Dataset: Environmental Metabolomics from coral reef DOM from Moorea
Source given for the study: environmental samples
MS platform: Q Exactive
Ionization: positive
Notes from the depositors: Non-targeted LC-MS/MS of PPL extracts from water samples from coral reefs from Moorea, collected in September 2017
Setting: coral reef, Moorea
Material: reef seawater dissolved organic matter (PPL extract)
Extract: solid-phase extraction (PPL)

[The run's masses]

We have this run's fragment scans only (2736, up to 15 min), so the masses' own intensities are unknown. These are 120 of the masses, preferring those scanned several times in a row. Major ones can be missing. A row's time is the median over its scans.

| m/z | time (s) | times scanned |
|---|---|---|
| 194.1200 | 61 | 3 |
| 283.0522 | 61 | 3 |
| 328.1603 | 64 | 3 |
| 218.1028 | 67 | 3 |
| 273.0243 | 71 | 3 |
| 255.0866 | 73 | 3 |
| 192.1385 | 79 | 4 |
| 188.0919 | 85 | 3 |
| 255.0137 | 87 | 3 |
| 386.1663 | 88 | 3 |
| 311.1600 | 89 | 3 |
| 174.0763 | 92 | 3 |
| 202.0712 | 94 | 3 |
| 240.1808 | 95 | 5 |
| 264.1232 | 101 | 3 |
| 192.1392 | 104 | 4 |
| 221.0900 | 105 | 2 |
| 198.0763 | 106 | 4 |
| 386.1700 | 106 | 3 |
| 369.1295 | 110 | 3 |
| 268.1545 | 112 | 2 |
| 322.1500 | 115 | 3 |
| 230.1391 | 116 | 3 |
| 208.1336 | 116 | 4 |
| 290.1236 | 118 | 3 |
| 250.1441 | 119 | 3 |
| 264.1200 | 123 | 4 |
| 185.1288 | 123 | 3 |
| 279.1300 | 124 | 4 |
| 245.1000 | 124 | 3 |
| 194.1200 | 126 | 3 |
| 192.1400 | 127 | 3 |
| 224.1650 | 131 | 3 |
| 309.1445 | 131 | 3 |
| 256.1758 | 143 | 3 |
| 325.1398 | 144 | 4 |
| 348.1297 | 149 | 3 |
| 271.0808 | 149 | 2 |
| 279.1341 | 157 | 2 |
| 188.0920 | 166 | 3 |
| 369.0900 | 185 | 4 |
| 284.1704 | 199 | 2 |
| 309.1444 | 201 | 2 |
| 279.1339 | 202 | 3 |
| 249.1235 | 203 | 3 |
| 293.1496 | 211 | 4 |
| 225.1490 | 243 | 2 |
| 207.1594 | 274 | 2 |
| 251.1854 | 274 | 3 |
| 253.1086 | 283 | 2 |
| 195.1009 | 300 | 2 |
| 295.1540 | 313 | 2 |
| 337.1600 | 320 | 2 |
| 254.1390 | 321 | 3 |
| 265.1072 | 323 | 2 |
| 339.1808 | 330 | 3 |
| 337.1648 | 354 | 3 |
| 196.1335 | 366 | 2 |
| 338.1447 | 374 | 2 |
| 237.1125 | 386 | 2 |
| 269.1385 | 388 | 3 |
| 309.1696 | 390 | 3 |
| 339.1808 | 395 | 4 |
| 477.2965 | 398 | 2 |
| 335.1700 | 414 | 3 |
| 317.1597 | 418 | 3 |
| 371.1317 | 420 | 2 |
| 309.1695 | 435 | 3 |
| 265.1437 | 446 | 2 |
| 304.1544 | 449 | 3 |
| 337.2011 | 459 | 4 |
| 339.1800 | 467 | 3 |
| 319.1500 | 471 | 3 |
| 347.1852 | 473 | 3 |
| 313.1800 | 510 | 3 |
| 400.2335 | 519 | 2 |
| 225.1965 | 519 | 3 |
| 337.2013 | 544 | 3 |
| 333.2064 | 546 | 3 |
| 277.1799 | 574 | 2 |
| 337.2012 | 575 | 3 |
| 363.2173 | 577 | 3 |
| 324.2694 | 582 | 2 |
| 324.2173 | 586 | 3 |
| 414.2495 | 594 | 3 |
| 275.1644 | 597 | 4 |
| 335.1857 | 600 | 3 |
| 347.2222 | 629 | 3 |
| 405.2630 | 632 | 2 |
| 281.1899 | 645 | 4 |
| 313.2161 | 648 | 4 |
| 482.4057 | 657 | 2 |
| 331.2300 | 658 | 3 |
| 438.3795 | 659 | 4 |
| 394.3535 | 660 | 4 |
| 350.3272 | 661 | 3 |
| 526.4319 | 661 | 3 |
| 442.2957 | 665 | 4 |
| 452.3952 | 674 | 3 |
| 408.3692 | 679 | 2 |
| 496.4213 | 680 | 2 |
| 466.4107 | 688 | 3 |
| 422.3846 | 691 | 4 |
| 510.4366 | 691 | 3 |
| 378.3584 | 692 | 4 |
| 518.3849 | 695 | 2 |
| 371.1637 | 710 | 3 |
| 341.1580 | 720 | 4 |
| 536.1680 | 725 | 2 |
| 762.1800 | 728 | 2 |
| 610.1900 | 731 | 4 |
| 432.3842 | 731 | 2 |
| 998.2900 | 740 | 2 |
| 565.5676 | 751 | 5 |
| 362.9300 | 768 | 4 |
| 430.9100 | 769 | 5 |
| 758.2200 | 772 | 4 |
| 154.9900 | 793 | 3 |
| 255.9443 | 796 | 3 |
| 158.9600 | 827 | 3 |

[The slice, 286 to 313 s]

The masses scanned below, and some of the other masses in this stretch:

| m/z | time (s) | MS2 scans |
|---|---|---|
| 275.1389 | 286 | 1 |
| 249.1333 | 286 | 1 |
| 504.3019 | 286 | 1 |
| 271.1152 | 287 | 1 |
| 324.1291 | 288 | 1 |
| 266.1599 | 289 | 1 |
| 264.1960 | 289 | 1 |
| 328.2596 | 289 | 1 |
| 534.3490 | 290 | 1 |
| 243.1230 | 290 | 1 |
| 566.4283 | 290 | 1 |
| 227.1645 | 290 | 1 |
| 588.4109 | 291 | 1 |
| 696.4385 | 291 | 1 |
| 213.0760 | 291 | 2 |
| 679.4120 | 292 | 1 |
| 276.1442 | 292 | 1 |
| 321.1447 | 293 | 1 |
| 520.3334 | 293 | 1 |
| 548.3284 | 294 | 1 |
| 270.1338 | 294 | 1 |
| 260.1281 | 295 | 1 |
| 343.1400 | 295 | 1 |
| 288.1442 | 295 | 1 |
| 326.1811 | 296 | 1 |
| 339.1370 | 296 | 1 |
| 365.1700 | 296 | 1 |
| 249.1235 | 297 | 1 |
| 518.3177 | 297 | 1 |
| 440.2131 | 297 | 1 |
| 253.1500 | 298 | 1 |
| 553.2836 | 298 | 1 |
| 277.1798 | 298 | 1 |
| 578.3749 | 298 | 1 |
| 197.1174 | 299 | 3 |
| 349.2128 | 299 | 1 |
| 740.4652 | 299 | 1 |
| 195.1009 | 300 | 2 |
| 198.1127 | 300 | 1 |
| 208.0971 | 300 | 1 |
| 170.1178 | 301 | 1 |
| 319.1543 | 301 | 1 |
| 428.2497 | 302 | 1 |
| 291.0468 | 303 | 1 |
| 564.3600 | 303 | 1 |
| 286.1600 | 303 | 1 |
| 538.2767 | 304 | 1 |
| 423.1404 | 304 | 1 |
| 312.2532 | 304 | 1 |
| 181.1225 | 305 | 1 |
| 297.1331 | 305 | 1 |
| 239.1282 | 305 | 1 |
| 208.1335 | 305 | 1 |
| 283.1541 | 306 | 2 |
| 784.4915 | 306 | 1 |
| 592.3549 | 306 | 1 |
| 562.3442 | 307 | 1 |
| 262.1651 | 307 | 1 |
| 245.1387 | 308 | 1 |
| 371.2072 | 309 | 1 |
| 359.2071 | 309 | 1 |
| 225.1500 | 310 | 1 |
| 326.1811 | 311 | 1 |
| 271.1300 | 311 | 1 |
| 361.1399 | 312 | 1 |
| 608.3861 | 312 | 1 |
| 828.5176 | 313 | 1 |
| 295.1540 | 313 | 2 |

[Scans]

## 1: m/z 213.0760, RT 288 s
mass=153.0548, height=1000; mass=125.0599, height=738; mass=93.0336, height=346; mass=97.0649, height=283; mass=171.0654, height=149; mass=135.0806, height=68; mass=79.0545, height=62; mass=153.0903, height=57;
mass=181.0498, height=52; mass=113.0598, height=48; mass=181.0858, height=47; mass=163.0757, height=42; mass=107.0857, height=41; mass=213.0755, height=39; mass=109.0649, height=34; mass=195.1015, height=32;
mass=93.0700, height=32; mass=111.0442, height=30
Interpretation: C10H13O5+; most likely C10H12O5 as [M+H]+. No structure assigned. Estimated probability 0.72.
Annotated peaks: 213.0755 = C10H13O5+ precursor; 181.0498 = C9H9O4+ (CH4O lost); 171.0654 = C8H11O4+ (C2H2O lost); 153.0548 = C8H9O3+ (C2H4O2 lost); 135.0806 = C9H11O+ (CH2O4 lost); 125.0599 = C7H9O2+ (C3H4O3 lost); 113.0598 = C6H9O2+; 107.0857 = C8H11+; 97.0649 = C6H9O+; 93.0336 = C6H5O+; 79.0545 = C6H7+

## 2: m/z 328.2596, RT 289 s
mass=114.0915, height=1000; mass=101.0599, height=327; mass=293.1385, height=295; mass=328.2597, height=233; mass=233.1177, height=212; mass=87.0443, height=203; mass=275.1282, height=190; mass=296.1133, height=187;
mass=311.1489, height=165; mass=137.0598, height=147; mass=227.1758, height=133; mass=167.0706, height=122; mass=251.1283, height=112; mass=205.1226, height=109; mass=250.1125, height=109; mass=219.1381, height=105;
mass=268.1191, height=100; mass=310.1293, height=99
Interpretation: C17H34N3O3+; most likely C17H33N3O3 as [M+H]+. No structure assigned. Estimated probability 0.86. Class: Fatty Acyls. This scan alone may not settle the call.
Annotated peaks: 328.2597 = C17H34N3O3+ precursor; 227.1758 = C12H23N2O2+; 167.0706 = C9H11O3+; 137.0598 = C8H9O2+; 114.0915 = C6H12NO+; 101.0599 = C5H9O2+; 87.0443 = C4H7O2+

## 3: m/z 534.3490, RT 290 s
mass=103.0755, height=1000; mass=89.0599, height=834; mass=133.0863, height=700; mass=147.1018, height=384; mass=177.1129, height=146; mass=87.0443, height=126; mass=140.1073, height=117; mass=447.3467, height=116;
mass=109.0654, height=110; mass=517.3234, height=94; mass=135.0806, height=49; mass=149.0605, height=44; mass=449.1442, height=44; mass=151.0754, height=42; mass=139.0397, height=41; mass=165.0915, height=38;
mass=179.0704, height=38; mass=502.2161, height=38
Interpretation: [M+NH4]+ of C23H48O12, probably COCCOCCOCCOCCOCCOCCOCCOCCOCCOCCOCCO. Estimated probability 0.74. Class: Organooxygen compounds.
Possible structures for C23H48O12 [M+NH4]+ (probability): COCCOCCOCCOCCOCCOCCOCCOCCOCCOCCOCCO: 0.74; other: 0.26
Annotated peaks: 517.3234 = C23H49O12+ (NH3 lost); 177.1129 = C8H17O4+; 151.0754 = C9H11O2+; 149.0605 = C9H9O2+; 147.1018 = C7H15O3+ (piece *CCOCCOCCOC); 139.0397 = C7H7O3+; 135.0806 = C9H11O+; 133.0863 = C6H13O3+; 109.0654 = C7H9O+; 103.0755 = C5H11O2+ (piece *CCOCCOC); 89.0599 = C4H9O2+; 87.0443 = C4H7O2+

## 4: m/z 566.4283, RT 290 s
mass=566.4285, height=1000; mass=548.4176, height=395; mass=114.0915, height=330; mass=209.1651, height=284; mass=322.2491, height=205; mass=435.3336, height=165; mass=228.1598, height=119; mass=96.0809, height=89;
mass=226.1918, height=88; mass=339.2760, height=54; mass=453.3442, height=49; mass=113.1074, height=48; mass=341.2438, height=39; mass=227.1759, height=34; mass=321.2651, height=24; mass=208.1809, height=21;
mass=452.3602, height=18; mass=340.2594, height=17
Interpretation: [M+H]+ of C30H55N5O5; best candidate, uncertain: O=C1CCCCCNC(=O)CCCCCNC(=O)CCCCCNC(=O)CCCCCNC(=O)CCCCCN1. Estimated probability 0.58.
Possible structures for C30H55N5O5 [M+H]+ (probability): O=C1CCCCCNC(=O)CCCCCNC(=O)CCCCCNC(=O)CCCCCNC(=O)CCCCCN1: 0.58; other: 0.42
Annotated peaks: 566.4285 = C30H56N5O5+ precursor; 548.4176 = C30H54N5O4+ (H2O lost); 453.3442 = C24H45N4O4+; 452.3602 = C24H46N5O3+; 435.3336 = C24H43N4O3+; 341.2438 = C18H33N2O4+; 340.2594 = C18H34N3O3+; 339.2760 = C18H35N4O2+; 322.2491 = C18H32N3O2+; 228.1598 = C12H22NO3+; 227.1759 = C12H23N2O2+; 226.1918 = C12H24N3O+; 209.1651 = C12H21N2O+; 208.1809 = C12H22N3+; 114.0915 = C6H12NO+; 113.1074 = C6H13N2+; 96.0809 = C6H10N+

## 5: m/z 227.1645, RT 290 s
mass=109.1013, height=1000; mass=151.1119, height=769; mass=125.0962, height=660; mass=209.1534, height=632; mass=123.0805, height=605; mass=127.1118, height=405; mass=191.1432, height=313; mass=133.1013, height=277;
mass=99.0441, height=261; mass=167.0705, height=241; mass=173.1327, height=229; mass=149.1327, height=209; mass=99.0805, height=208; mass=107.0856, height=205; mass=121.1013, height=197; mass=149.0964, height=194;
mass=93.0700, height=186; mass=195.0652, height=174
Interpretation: C13H23O3+; most likely C13H22O3 as [M+H]+. No structure assigned. Estimated probability 0.88.
Possible structures for C13H22O3 [M+H]+ (probability): 6,6-dimethyl-2,5,10-undecanetrione, CC(=O)CCCC(C)(C)C(=O)CCC(C)=O: 0.19; other: 0.81
Annotated peaks: 209.1534 = C13H21O2+ (H2O lost); 191.1432 = C13H19O+ (2 H2O lost); 173.1327 = C13H17+ (3 H2O lost); 151.1119 = C10H15O+ (C3H8O2 lost); 149.1327 = C11H17+ (C2H6O3 lost); 149.0964 = C10H13O+; 133.1013 = C10H13+; 127.1118 = C8H15O+; 125.0962 = C8H13O+; 123.0805 = C8H11O+; 121.1013 = C9H13+; 109.1013 = C8H13+; 107.0856 = C8H11+; 99.0805 = C6H11O+; 99.0441 = C5H7O2+; 93.0700 = C7H9+

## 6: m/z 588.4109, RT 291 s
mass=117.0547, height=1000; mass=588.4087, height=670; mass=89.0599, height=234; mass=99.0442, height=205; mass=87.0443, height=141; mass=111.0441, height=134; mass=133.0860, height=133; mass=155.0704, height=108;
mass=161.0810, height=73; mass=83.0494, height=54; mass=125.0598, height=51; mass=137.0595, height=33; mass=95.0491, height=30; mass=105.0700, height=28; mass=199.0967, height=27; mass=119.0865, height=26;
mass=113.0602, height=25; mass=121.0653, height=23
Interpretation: Comes out with scan 4, and together they fit one molecule, C30H55N5O5, as [M+H]+ there and [M+Na]+ here. [M+Na]+ of C30H55N5O5; best candidate, uncertain: O=C1CCCCCNC(=O)CCCCCNC(=O)CCCCCNC(=O)CCCCCNC(=O)CCCCCN1. Another ion of the same compound would help confirm this. Estimated probability 0.53.
Annotated peaks: 588.4087 = C30H55N5NaO5+ precursor; 161.0810 = C7H13O4+; 155.0704 = C8H11O3+; 125.0598 = C7H9O2+; 117.0547 = C5H9O3+; 111.0441 = C6H7O2+; 99.0442 = C5H7O2+; 87.0443 = C4H7O2+; 83.0494 = C5H7O+

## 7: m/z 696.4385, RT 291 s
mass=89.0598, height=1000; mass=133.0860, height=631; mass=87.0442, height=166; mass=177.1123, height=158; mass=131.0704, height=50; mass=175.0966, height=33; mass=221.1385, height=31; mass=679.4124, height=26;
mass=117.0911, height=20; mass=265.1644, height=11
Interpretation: [M+NH4]+ of C30H62O16, probably HO-PEG15-OH, OCCOCCOCCOCCOCCOCCOCCOCCOCCOCCOCCOCCOCCOCCOCCO. Estimated probability 0.89. Class: Organooxygen compounds.
Possible structures for C30H62O16 [M+NH4]+ (probability): HO-PEG15-OH, OCCOCCOCCOCCOCCOCCOCCOCCOCCOCCOCCOCCOCCOCCOCCO: 0.89; other: 0.11
Annotated peaks: 177.1123 = C8H17O4+ (piece *CCOCCOCCOCCO); 133.0860 = C6H13O3+ (piece *CCOCCOCCO); 131.0704 = C6H11O3+; 89.0598 = C4H9O2+ (piece *CCOCCO); 87.0442 = C4H7O2+

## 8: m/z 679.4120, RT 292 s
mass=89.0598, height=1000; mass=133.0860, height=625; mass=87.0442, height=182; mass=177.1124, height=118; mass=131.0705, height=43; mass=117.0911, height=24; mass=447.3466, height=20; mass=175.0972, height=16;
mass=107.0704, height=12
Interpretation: Comes out with scan 7, and together they fit one molecule, C30H62O16, as [M+NH4]+ there and [M+H]+ here. [M+H]+ of C30H62O16, probably HO-PEG15-OH, OCCOCCOCCOCCOCCOCCOCCOCCOCCOCCOCCOCCOCCOCCOCCO. Estimated probability 0.86.
Possible structures for C30H62O16 [M+H]+ (probability): HO-PEG15-OH, OCCOCCOCCOCCOCCOCCOCCOCCOCCOCCOCCOCCOCCOCCOCCO: 0.86; other: 0.14
Annotated peaks: 177.1124 = C8H17O4+ (piece *CCOCCOCCOCCO); 133.0860 = C6H13O3+ (piece *CCOCCOCCO); 131.0705 = C6H11O3+; 89.0598 = C4H9O2+ (piece *CCOCCO); 87.0442 = C4H7O2+

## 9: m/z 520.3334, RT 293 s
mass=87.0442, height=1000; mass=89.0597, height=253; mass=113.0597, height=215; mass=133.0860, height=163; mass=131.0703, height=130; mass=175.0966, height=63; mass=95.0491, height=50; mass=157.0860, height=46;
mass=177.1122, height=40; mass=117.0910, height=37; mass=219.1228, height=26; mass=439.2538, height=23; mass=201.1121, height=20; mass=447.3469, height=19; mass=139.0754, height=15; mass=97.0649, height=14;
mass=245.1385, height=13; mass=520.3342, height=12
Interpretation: [M+NH4]+ of C22H46O12, probably undecaethylene glycol, OCCOCCOCCOCCOCCOCCOCCOCCOCCOCCOCCO. Estimated probability 0.71.
Possible structures for C22H46O12 [M+NH4]+ (probability): undecaethylene glycol, OCCOCCOCCOCCOCCOCCOCCOCCOCCOCCOCCO: 0.71; other: 0.29
Annotated peaks: 520.3342 = C22H50NO12+ precursor; 175.0966 = C8H15O4+; 157.0860 = C8H13O3+; 133.0860 = C6H13O3+ (piece *CCOCCOCCO); 131.0703 = C6H11O3+; 113.0597 = C6H9O2+; 95.0491 = C6H7O+; 89.0597 = C4H9O2+ (piece *CCOCCO); 87.0442 = C4H7O2+

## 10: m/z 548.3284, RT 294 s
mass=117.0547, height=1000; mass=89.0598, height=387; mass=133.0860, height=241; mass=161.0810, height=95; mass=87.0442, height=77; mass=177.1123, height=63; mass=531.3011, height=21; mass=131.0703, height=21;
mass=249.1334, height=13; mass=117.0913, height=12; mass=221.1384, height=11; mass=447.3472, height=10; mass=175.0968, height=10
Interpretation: [M+NH4]+ of C23H46O13, probably COC(=O)COCCOCCOCCOCCOCCOCCOCCOCCOCCOCCO. Estimated probability 0.73.
Possible structures for C23H46O13 [M+NH4]+ (probability): COC(=O)COCCOCCOCCOCCOCCOCCOCCOCCOCCOCCO: 0.73; O=C(O)CCOCCOCCOCCOCCOCCOCCOCCOCCOCCOCCO: 0.04; other: 0.23
Annotated peaks: 177.1123 = C8H17O4+ (piece *CCOCCOCCOCCO); 161.0810 = C7H13O4+; 133.0860 = C6H13O3+ (piece *CCOCCOCCO); 117.0547 = C5H9O3+; 89.0598 = C4H9O2+ (piece *CCOCCO); 87.0442 = C4H7O2+

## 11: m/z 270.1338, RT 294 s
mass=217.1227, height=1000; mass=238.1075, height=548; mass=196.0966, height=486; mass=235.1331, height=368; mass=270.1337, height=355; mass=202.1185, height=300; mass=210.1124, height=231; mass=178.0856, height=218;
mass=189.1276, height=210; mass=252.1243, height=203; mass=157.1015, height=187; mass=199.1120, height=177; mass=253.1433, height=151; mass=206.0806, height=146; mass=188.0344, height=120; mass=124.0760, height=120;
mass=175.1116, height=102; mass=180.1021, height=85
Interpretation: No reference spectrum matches. No formula scored well. Losses from the precursor: H2O to 252.1243, CH4O to 238.1075, C2H4O2 to 210.1124, C6H10O4 to 124.0760. Small ions: 124.0760 C7H10NO+.

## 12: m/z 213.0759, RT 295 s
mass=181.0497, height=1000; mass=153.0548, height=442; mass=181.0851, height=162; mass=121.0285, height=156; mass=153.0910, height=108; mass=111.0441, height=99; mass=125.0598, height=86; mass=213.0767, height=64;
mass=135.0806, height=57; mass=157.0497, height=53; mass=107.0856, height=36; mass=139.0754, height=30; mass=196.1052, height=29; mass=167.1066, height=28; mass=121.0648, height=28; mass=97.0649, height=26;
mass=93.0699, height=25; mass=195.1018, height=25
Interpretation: C10H13O5+; most likely C10H12O5 as [M+H]+. No structure assigned. Estimated probability 0.84.
Annotated peaks: 213.0767 = C10H13O5+ precursor; 181.0497 = C9H9O4+ (CH4O lost); 157.0497 = C7H9O4+ (C3H4O lost); 153.0548 = C8H9O3+ (C2H4O2 lost); 135.0806 = C9H11O+ (CH2O4 lost); 125.0598 = C7H9O2+ (C3H4O3 lost); 121.0285 = C7H5O2+ (C3H8O3 lost); 111.0441 = C6H7O2+

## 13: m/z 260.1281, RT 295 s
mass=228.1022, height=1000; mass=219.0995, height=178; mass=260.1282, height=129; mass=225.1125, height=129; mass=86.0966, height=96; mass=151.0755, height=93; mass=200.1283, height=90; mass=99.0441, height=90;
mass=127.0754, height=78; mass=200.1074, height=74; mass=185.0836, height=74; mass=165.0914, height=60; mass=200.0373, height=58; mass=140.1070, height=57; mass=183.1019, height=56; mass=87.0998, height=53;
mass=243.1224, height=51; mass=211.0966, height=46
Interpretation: C15H18NO3+; most likely C15H17NO3 as [M+H]+. No structure assigned. Estimated probability 0.84.
Annotated peaks: 260.1282 = C15H18NO3+ precursor; 228.1022 = C14H14NO2+ (CH4O lost); 200.1074 = C13H14NO+ (C2H4O2 lost); 183.1019 = C10H15O3+ (C5H3N lost); 165.0914 = C10H13O2+ (C5H5NO lost); 151.0755 = C9H11O2+; 140.1070 = C8H14NO+; 127.0754 = C7H11O2+; 99.0441 = C5H7O2+; 86.0966 = C5H12N+

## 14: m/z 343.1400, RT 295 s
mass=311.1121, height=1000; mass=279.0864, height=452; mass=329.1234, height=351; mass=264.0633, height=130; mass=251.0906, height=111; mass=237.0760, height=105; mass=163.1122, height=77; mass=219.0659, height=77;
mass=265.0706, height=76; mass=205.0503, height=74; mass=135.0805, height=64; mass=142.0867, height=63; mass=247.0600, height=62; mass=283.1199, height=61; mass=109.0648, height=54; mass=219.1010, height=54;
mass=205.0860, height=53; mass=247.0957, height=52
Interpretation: C16H23O8+; most likely C16H22O8 as [M+H]+. No structure assigned. This scan alone may not settle the call. Estimated probability 0.81.
Annotated peaks: 329.1234 = C15H21O8+ (CH2 lost); 311.1121 = C15H19O7+ (CH4O lost); 279.0864 = C14H15O6+; 265.0706 = C13H13O6+; 264.0633 = C13H12O6+•; 247.0600 = C13H11O5+; 237.0760 = C12H13O5+; 219.1010 = C13H15O3+; 205.0860 = C12H13O3+; 163.1122 = C11H15O+; 135.0805 = C9H11O+; 109.0648 = C7H9O+

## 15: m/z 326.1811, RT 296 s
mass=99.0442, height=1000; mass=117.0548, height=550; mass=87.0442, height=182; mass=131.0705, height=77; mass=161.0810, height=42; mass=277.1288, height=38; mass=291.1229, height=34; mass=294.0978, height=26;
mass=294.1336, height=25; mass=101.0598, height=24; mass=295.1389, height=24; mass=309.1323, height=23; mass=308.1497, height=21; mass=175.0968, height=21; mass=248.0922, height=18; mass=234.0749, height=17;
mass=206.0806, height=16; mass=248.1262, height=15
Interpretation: C13H28NO8+; most likely C13H24O8 as [M+NH4]+. No structure assigned. Estimated probability 0.97. Class: Carboxylic acids and derivatives.
Possible structures for C13H24O8 [M+NH4]+ (probability): COC(=O)CCOCCOCCOCCOCCC(=O)O: 0.26; COC(=O)CCOCCOCCOCCOCC(=O)OC: 0.16; other: 0.58
Annotated peaks: 161.0810 = C7H13O4+; 131.0705 = C6H11O3+; 117.0548 = C5H9O3+; 99.0442 = C5H7O2+; 87.0442 = C4H7O2+

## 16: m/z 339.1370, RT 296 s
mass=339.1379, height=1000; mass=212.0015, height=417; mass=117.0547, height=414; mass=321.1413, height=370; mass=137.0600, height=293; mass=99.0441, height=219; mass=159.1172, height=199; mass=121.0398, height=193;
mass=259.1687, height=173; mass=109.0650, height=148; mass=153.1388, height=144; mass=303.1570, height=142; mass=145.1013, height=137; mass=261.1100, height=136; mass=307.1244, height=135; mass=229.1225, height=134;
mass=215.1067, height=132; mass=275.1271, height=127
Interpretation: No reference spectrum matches. No formula scored well. Small ions: 159.1172 C12H15+, 153.1388 C9H17N2+, 137.0600 C8H9O2+, 117.0547 C5H9O3+, 109.0650 C7H9O+, 99.0441 C5H7O2+.

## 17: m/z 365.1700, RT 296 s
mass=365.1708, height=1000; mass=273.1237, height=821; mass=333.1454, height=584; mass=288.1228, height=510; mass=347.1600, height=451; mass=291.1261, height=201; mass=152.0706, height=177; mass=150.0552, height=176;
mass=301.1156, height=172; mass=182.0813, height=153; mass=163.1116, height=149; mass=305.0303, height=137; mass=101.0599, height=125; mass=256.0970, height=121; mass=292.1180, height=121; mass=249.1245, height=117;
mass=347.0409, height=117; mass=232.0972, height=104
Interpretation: Reads as metal adduct ion. Estimated probability 0.51.

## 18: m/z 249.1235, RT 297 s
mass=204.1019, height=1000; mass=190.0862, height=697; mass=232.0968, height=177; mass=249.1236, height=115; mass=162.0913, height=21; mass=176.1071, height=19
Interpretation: C13H17N2O3+; most likely C13H16N2O3 as [M+H]+. No structure assigned. Estimated probability 0.93.
Possible structures for C13H16N2O3 [M+H]+ (probability): 2-(5-methoxy-1,3-dimethyl-2-oxoindol-3-yl)acetamide, COc1ccc2c(c1)C(C)(CC(N)=O)C(=O)N2C: 0.30; other: 0.70
Annotated peaks: 249.1236 = C13H17N2O3+ precursor; 232.0968 = C13H14NO3+ (NH3 lost); 204.1019 = C12H14NO2+ (CH3NO lost); 190.0862 = C11H12NO2+ (C2H5NO lost)

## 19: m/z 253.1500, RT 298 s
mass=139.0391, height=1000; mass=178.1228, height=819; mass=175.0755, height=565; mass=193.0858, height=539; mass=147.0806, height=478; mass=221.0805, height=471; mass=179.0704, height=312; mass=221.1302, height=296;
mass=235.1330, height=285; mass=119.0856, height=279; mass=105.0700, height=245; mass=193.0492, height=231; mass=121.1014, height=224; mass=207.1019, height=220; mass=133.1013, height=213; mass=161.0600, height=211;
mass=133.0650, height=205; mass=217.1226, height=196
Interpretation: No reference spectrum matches. No formula scored well.

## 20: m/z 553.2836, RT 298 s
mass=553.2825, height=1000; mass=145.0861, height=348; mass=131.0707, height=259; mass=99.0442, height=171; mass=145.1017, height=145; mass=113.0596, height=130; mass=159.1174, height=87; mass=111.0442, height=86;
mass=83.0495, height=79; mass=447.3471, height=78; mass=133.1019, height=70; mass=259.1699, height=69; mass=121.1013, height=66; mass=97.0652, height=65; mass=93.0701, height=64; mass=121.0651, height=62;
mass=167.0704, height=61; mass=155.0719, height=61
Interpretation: Comes out with scan 10, and the two masses fit one molecule, C23H46O13, as [M+NH4]+ there and [M+Na]+ here. The ion is then C23H46NaO13+.
Annotated peaks: 553.2825 = C23H46NaO13+ precursor; 259.1699 = C17H23O2+; 167.0704 = C9H11O3+; 159.1174 = C12H15+; 133.1019 = C10H13+; 131.0707 = C6H11O3+; 121.1013 = C9H13+; 121.0651 = C8H9O+; 113.0596 = C6H9O2+; 111.0442 = C6H7O2+; 99.0442 = C5H7O2+; 97.0652 = C6H9O+; 93.0701 = C7H9+; 83.0495 = C5H7O+

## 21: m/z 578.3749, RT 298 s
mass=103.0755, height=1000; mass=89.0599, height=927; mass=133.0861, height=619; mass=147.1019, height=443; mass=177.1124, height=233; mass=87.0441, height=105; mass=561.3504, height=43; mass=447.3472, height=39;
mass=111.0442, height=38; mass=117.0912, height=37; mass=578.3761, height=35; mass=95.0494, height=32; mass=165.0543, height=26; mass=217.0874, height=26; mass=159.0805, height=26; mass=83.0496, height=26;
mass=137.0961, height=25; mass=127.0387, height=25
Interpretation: [M+NH4]+ of C25H52O13; best candidate, uncertain: COCCOCCOCCOCCOCCOCCOCCOCCOCCOCCOCCOCCO. Estimated probability 0.69.
Possible structures for C25H52O13 [M+NH4]+ (probability): COCCOCCOCCOCCOCCOCCOCCOCCOCCOCCOCCOCCO: 0.69; other: 0.31
Annotated peaks: 578.3761 = C25H56NO13+ precursor; 561.3504 = C25H53O13+ (NH3 lost); 177.1124 = C8H17O4+; 147.1019 = C7H15O3+; 133.0861 = C6H13O3+; 103.0755 = C5H11O2+; 89.0599 = C4H9O2+; 87.0441 = C4H7O2+

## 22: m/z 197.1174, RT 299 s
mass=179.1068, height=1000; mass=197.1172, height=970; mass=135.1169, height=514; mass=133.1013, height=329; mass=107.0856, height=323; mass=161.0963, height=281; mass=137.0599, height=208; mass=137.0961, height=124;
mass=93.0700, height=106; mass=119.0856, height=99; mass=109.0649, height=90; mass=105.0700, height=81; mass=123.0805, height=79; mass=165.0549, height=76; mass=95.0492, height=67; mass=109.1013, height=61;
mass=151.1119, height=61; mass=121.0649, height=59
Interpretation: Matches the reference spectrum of Loliolide. Formula C11H16O3, ion [M+H]+, structure CC1(C)CC(O)CC2(C)OC(=O)C=C12. Compound class: Benzofurans.
Annotated peaks: 197.1172 = C11H17O3+ precursor; 179.1068 = C11H15O2+ (H2O lost); 161.0963 = C11H13O+ (2 H2O lost); 151.1119 = C10H15O+ (CH2O2 lost); 137.0961 = C9H13O+ (C2H4O2 lost); 137.0599 = C8H9O2+ (C3H8O lost); 135.1169 = C10H15+ (CH2O3 lost); 133.1013 = C10H13+ (CH2O2 + H2O lost); 123.0805 = C8H11O+ (C3H6O2 lost); 121.0649 = C8H9O+ (C3H8O2 lost); 119.0856 = C9H11+ (C2H6O3 lost); 109.1013 = C8H13+ (C3H4O3 lost); 109.0649 = C7H9O+ (C4H8O2 lost); 107.0856 = C8H11+ (C3H6O3 lost); 105.0700 = C8H9+ (C3H8O3 lost); 95.0492 = C6H7O+; 93.0700 = C7H9+

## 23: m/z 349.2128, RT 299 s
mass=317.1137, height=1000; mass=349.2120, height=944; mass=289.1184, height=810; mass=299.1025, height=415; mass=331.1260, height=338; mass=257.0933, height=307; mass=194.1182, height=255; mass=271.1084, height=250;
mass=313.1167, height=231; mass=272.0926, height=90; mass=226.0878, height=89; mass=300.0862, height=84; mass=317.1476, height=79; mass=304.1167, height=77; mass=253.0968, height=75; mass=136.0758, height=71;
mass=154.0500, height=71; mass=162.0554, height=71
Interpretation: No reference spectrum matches. No formula scored well. Small ions: 154.0500 C7H8NO3+, 136.0758 C8H10NO+.

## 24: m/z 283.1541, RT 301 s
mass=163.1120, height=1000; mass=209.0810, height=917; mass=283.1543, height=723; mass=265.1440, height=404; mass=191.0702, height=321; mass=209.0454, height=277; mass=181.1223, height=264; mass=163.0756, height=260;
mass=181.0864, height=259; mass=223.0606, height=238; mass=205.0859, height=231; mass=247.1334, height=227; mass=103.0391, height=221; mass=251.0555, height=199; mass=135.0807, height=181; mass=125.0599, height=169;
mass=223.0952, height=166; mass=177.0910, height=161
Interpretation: Composition C15H23O5+; not identified further. Estimated probability 1.00.
Annotated peaks: 283.1543 = C15H23O5+ precursor; 265.1440 = C15H21O4+ (H2O lost); 247.1334 = C15H19O3+ (2 H2O lost); 209.0810 = C11H13O4+ (C4H10O lost); 205.0859 = C12H13O3+; 181.1223 = C11H17O2+; 181.0864 = C10H13O3+; 177.0910 = C11H13O2+; 163.1120 = C11H15O+; 163.0756 = C10H11O2+; 135.0807 = C9H11O+; 125.0599 = C7H9O2+; 103.0391 = C4H7O3+

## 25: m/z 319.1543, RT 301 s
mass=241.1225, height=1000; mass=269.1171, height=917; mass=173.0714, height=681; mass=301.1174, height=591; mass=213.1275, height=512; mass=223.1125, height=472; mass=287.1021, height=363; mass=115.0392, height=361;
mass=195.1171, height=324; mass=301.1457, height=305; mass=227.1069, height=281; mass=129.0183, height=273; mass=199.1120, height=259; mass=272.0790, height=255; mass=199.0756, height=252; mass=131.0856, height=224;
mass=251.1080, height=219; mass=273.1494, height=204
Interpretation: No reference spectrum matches. No formula scored well. Losses from the precursor: CH2O2 to 273.1494. Small ions: 129.0183 C5H5O4+, 115.0392 C5H7O3+.

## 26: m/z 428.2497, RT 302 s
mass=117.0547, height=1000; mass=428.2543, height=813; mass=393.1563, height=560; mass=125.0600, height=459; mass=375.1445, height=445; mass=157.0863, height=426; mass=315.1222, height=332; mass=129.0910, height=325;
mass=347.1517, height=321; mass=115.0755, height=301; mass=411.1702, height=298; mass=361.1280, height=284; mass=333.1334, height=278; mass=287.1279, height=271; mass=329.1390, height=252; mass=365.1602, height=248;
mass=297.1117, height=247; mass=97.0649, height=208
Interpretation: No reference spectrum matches. No formula scored well. Small ions: 157.0863 C8H13O3+, 129.0910 C7H13O2+, 125.0600 C7H9O2+, 117.0547 C5H9O3+, 115.0755 C6H11O2+, 97.0649 C6H9O+.

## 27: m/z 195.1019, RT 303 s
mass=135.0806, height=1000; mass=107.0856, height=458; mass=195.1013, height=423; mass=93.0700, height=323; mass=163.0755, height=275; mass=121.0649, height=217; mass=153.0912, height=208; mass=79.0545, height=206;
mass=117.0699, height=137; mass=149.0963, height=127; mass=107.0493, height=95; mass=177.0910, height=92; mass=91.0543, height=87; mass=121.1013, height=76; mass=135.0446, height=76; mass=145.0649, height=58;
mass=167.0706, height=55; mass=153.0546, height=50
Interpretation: Level 3: related to the [M+H-H2O]+ ion of Genipin, COC(=O)C1=COC(O)C2C(CO)=CCC12, with +H2 -O (-13.9793 Da). Ion formula C11H15O3+. The link is tentative.
Annotated peaks: 195.1013 = C11H15O3+ precursor; 177.0910 = C11H13O2+ (H2O lost); 167.0706 = C9H11O3+ (C2H4 lost); 163.0755 = C10H11O2+ (CH4O lost); 153.0912 = C9H13O2+ (C2H2O lost); 149.0963 = C10H13O+ (CH2O2 lost); 145.0649 = C10H9O+; 135.0806 = C9H11O+ (C2H4O2 lost); 121.1013 = C9H13+ (C2H2O3 lost); 121.0649 = C8H9O+ (C3H6O2 lost); 117.0699 = C9H9+ (C2H6O3 lost); 107.0856 = C8H11+ (C3H4O3 lost); 107.0493 = C7H7O+ (C4H8O2 lost); 93.0700 = C7H9+; 91.0543 = C7H7+; 79.0545 = C6H7+

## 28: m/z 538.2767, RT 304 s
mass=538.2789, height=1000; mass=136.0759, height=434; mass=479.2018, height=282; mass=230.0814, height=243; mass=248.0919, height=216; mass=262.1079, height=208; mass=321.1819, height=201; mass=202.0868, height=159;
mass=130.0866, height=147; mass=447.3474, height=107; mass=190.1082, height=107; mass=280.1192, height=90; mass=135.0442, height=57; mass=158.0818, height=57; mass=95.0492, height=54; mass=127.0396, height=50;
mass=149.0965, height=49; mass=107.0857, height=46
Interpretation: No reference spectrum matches. Tentative formulas, best first: C26H40N3O9+, score 0.40. Losses from the precursor: C3H9N to 479.2018. Small ions: 158.0818 C7H12NO3+, 149.0965 C10H13O+, 136.0759 C8H10NO+, 130.0866 C6H12NO2+, 127.0396 C6H7O3+, 107.0857 C8H11+, 95.0492 C6H7O+. Commonly read as 136.0759 (tyrosine immonium), though other structures fit.

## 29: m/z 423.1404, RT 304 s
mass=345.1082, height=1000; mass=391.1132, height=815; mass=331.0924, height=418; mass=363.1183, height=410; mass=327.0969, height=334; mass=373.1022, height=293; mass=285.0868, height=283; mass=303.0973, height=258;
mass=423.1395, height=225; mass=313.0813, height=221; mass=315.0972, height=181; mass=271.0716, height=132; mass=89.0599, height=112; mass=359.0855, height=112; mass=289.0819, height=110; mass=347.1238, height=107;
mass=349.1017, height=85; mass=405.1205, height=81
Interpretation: C19H23N2O9+; most likely C19H22N2O9 as [M+H]+. No structure assigned. Estimated probability 0.75.
Annotated peaks: 423.1395 = C19H23N2O9+ precursor; 391.1132 = C18H19N2O8+ (CH4O lost); 373.1022 = C18H17N2O7+; 363.1183 = C17H19N2O7+ (C2H4O2 lost); 347.1238 = C17H19N2O6+ (C2H4O3 lost); 345.1082 = C17H17N2O6+ (C2H6O3 lost); 331.0924 = C16H15N2O6+ (C3H8O3 lost); 327.0969 = C17H15N2O5+; 315.0972 = C16H15N2O5+; 313.0813 = C16H13N2O5+; 303.0973 = C15H15N2O5+; 289.0819 = C14H13N2O5+; 285.0868 = C15H13N2O4+; 271.0716 = C14H11N2O4+; 89.0599 = C4H9O2+

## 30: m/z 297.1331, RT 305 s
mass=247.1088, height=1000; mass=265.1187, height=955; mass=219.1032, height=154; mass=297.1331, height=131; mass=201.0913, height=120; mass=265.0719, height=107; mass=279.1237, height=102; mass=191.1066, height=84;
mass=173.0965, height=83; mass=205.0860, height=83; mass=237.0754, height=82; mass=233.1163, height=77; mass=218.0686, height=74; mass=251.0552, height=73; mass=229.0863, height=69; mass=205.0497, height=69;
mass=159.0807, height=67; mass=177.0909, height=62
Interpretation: Likely calcium adduct ion: CaC9H25N2O6+. Estimated probability 0.53.

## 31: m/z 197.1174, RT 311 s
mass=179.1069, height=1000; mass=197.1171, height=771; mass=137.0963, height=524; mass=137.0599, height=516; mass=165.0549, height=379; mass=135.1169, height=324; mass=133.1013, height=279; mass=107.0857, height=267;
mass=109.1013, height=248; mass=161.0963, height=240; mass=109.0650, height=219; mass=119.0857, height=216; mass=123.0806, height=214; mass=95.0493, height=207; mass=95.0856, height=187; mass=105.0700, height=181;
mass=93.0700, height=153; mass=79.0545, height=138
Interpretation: C11H17O3+; most likely C11H16O3 as [M+H]+. No structure assigned. Estimated probability 0.75.
Possible structures for C11H16O3 [M+H]+ (probability): Loliolide, CC1(C)CC(O)CC2(C)OC(=O)C=C12: 0.14; other: 0.86
Annotated peaks: 197.1171 = C11H17O3+ precursor; 179.1069 = C11H15O2+ (H2O lost); 161.0963 = C11H13O+ (2 H2O lost); 137.0963 = C9H13O+ (C2H4O2 lost); 137.0599 = C8H9O2+ (C3H8O lost); 135.1169 = C10H15+ (CH2O3 lost); 133.1013 = C10H13+ (CH2O2 + H2O lost); 123.0806 = C8H11O+ (C3H6O2 lost); 119.0857 = C9H11+ (C2H6O3 lost); 109.1013 = C8H13+ (C3H4O3 lost); 109.0650 = C7H9O+ (C4H8O2 lost); 107.0857 = C8H11+ (C3H6O3 lost); 105.0700 = C8H9+ (C3H8O3 lost); 95.0856 = C7H11+; 95.0493 = C6H7O+; 93.0700 = C7H9+; 79.0545 = C6H7+

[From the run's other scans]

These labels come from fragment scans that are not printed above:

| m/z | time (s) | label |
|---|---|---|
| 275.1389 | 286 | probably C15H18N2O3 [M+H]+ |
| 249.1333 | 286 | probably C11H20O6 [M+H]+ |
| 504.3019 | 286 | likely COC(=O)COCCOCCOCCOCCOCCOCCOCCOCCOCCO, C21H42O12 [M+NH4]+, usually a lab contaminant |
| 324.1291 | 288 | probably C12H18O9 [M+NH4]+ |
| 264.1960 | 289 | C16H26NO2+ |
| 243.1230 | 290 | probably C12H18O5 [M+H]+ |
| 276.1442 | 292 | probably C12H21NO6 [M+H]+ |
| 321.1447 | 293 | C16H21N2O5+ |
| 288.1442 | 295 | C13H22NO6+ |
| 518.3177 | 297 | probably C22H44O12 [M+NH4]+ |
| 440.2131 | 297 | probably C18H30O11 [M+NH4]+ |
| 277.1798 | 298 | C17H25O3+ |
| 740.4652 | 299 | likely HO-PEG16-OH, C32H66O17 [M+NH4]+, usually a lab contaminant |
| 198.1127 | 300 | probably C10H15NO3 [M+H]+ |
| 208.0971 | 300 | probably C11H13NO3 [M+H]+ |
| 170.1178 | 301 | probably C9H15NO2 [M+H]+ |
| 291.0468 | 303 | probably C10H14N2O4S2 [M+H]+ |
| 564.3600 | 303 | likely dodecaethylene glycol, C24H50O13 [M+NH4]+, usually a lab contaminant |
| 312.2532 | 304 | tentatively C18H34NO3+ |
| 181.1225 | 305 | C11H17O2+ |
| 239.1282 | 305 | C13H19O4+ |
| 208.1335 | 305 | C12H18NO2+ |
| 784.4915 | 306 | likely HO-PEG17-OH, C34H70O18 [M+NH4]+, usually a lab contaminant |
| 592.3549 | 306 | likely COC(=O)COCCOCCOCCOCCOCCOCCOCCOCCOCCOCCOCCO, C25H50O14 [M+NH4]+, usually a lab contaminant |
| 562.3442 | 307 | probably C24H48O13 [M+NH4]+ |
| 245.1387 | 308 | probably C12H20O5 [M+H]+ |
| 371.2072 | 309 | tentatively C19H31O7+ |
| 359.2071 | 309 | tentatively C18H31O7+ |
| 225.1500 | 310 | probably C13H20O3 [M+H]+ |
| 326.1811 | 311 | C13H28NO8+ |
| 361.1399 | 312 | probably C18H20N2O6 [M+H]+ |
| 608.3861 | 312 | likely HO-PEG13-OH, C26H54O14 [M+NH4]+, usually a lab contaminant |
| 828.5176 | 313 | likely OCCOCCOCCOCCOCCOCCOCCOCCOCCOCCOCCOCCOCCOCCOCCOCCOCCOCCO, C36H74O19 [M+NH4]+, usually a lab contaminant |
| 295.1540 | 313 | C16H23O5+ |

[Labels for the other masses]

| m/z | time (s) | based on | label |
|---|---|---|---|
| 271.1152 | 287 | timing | probably [M+Na]+ of the molecule that gives 249.1333 (C11H20O6) |
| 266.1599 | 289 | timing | probably [M+NH4]+ of the molecule that gives 249.1333 (C11H20O6) |
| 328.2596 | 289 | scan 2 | probably C17H33N3O3 [M+H]+ |
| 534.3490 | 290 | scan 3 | likely COCCOCCOCCOCCOCCOCCOCCOCCOCCOCCOCCO, C23H48O12 [M+NH4]+, usually a lab contaminant |
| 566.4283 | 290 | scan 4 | tentatively O=C1CCCCCNC(=O)CCCCCNC(=O)CCCCCNC(=O)CCCCCNC(=O)CCCCCN1, C30H55N5O5 [M+H]+, usually a lab contaminant |
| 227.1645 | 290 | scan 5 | probably C13H22O3 [M+H]+ |
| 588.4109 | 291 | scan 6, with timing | probably [M+Na]+ of the molecule that gives 566.4283 (C30H55N5O5), usually a lab contaminant |
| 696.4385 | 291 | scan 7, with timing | probably [M+NH4]+ of the molecule that gives 679.4120 (likely HO-PEG15-OH), usually a lab contaminant |
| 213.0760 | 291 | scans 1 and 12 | probably C10H12O5 [M+H]+ |
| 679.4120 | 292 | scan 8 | likely HO-PEG15-OH, C30H62O16 [M+H]+, usually a lab contaminant |
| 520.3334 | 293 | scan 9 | likely undecaethylene glycol, C22H46O12 [M+NH4]+, usually a lab contaminant |
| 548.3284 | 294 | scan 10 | likely COC(=O)COCCOCCOCCOCCOCCOCCOCCOCCOCCOCCO, C23H46O13 [M+NH4]+, usually a lab contaminant |
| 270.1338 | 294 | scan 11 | unknown |
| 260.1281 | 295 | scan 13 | probably C15H17NO3 [M+H]+ |
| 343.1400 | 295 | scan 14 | probably C16H22O8 [M+H]+ |
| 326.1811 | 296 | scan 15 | probably C13H24O8 [M+NH4]+ |
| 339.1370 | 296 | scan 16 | unknown |
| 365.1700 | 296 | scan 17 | probably a metal adduct ion |
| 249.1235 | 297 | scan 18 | probably C13H16N2O3 [M+H]+ |
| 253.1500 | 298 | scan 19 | unknown |
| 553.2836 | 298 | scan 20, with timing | probably [M+Na]+ of the molecule that gives 548.3284 (likely COC(=O)COCCOCCOCCOCCOCCOCCOCCOCCOCCOCCO), usually a lab contaminant |
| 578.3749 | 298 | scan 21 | tentatively COCCOCCOCCOCCOCCOCCOCCOCCOCCOCCOCCOCCO, C25H52O13 [M+NH4]+, usually a lab contaminant |
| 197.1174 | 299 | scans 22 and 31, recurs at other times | putatively Loliolide, C11H16O3 [M+H]+ (perhaps background, or a peak's tail) |
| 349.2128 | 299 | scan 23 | unknown |
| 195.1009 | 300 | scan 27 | C11H15O3+ |
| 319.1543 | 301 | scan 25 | unknown |
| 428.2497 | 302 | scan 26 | unknown |
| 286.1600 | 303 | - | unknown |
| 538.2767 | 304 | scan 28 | unknown |
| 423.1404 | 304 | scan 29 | probably C19H22N2O9 [M+H]+ |
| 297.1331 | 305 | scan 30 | probably a calcium adduct ion |
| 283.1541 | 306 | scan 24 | C15H23O5+ |
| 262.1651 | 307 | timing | probably [M+NH4]+ of the molecule that gives 245.1387 (C12H20O5) |
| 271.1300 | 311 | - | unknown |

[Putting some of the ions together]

- At 286 s, 3 masses probably come from one molecule, C11H20O6: 249.1333 [M+H]+, 271.1152 [M+Na]+ and 266.1599 [M+NH4]+.
- At 290 s, 2 masses probably come from one molecule, tentatively O=C1CCCCCNC(=O)CCCCCNC(=O)CCCCCNC(=O)CCCCCNC(=O)CCCCCN1 (C30H55N5O5), usually a lab contaminant: 566.4283 [M+H]+ and 588.4109 [M+Na]+.
- At 292 s, 2 masses probably come from one molecule, likely HO-PEG15-OH (C30H62O16), usually a lab contaminant: 679.4120 [M+H]+ and 696.4385 [M+NH4]+.
- At 294 s, 2 masses probably come from one molecule, likely COC(=O)COCCOCCOCCOCCOCCOCCOCCOCCOCCOCCO (C23H46O13), usually a lab contaminant: 548.3284 [M+NH4]+ and 553.2836 [M+Na]+.
- At 308 s, 2 masses probably come from one molecule, C12H20O5: 245.1387 [M+H]+ and 262.1651 [M+NH4]+.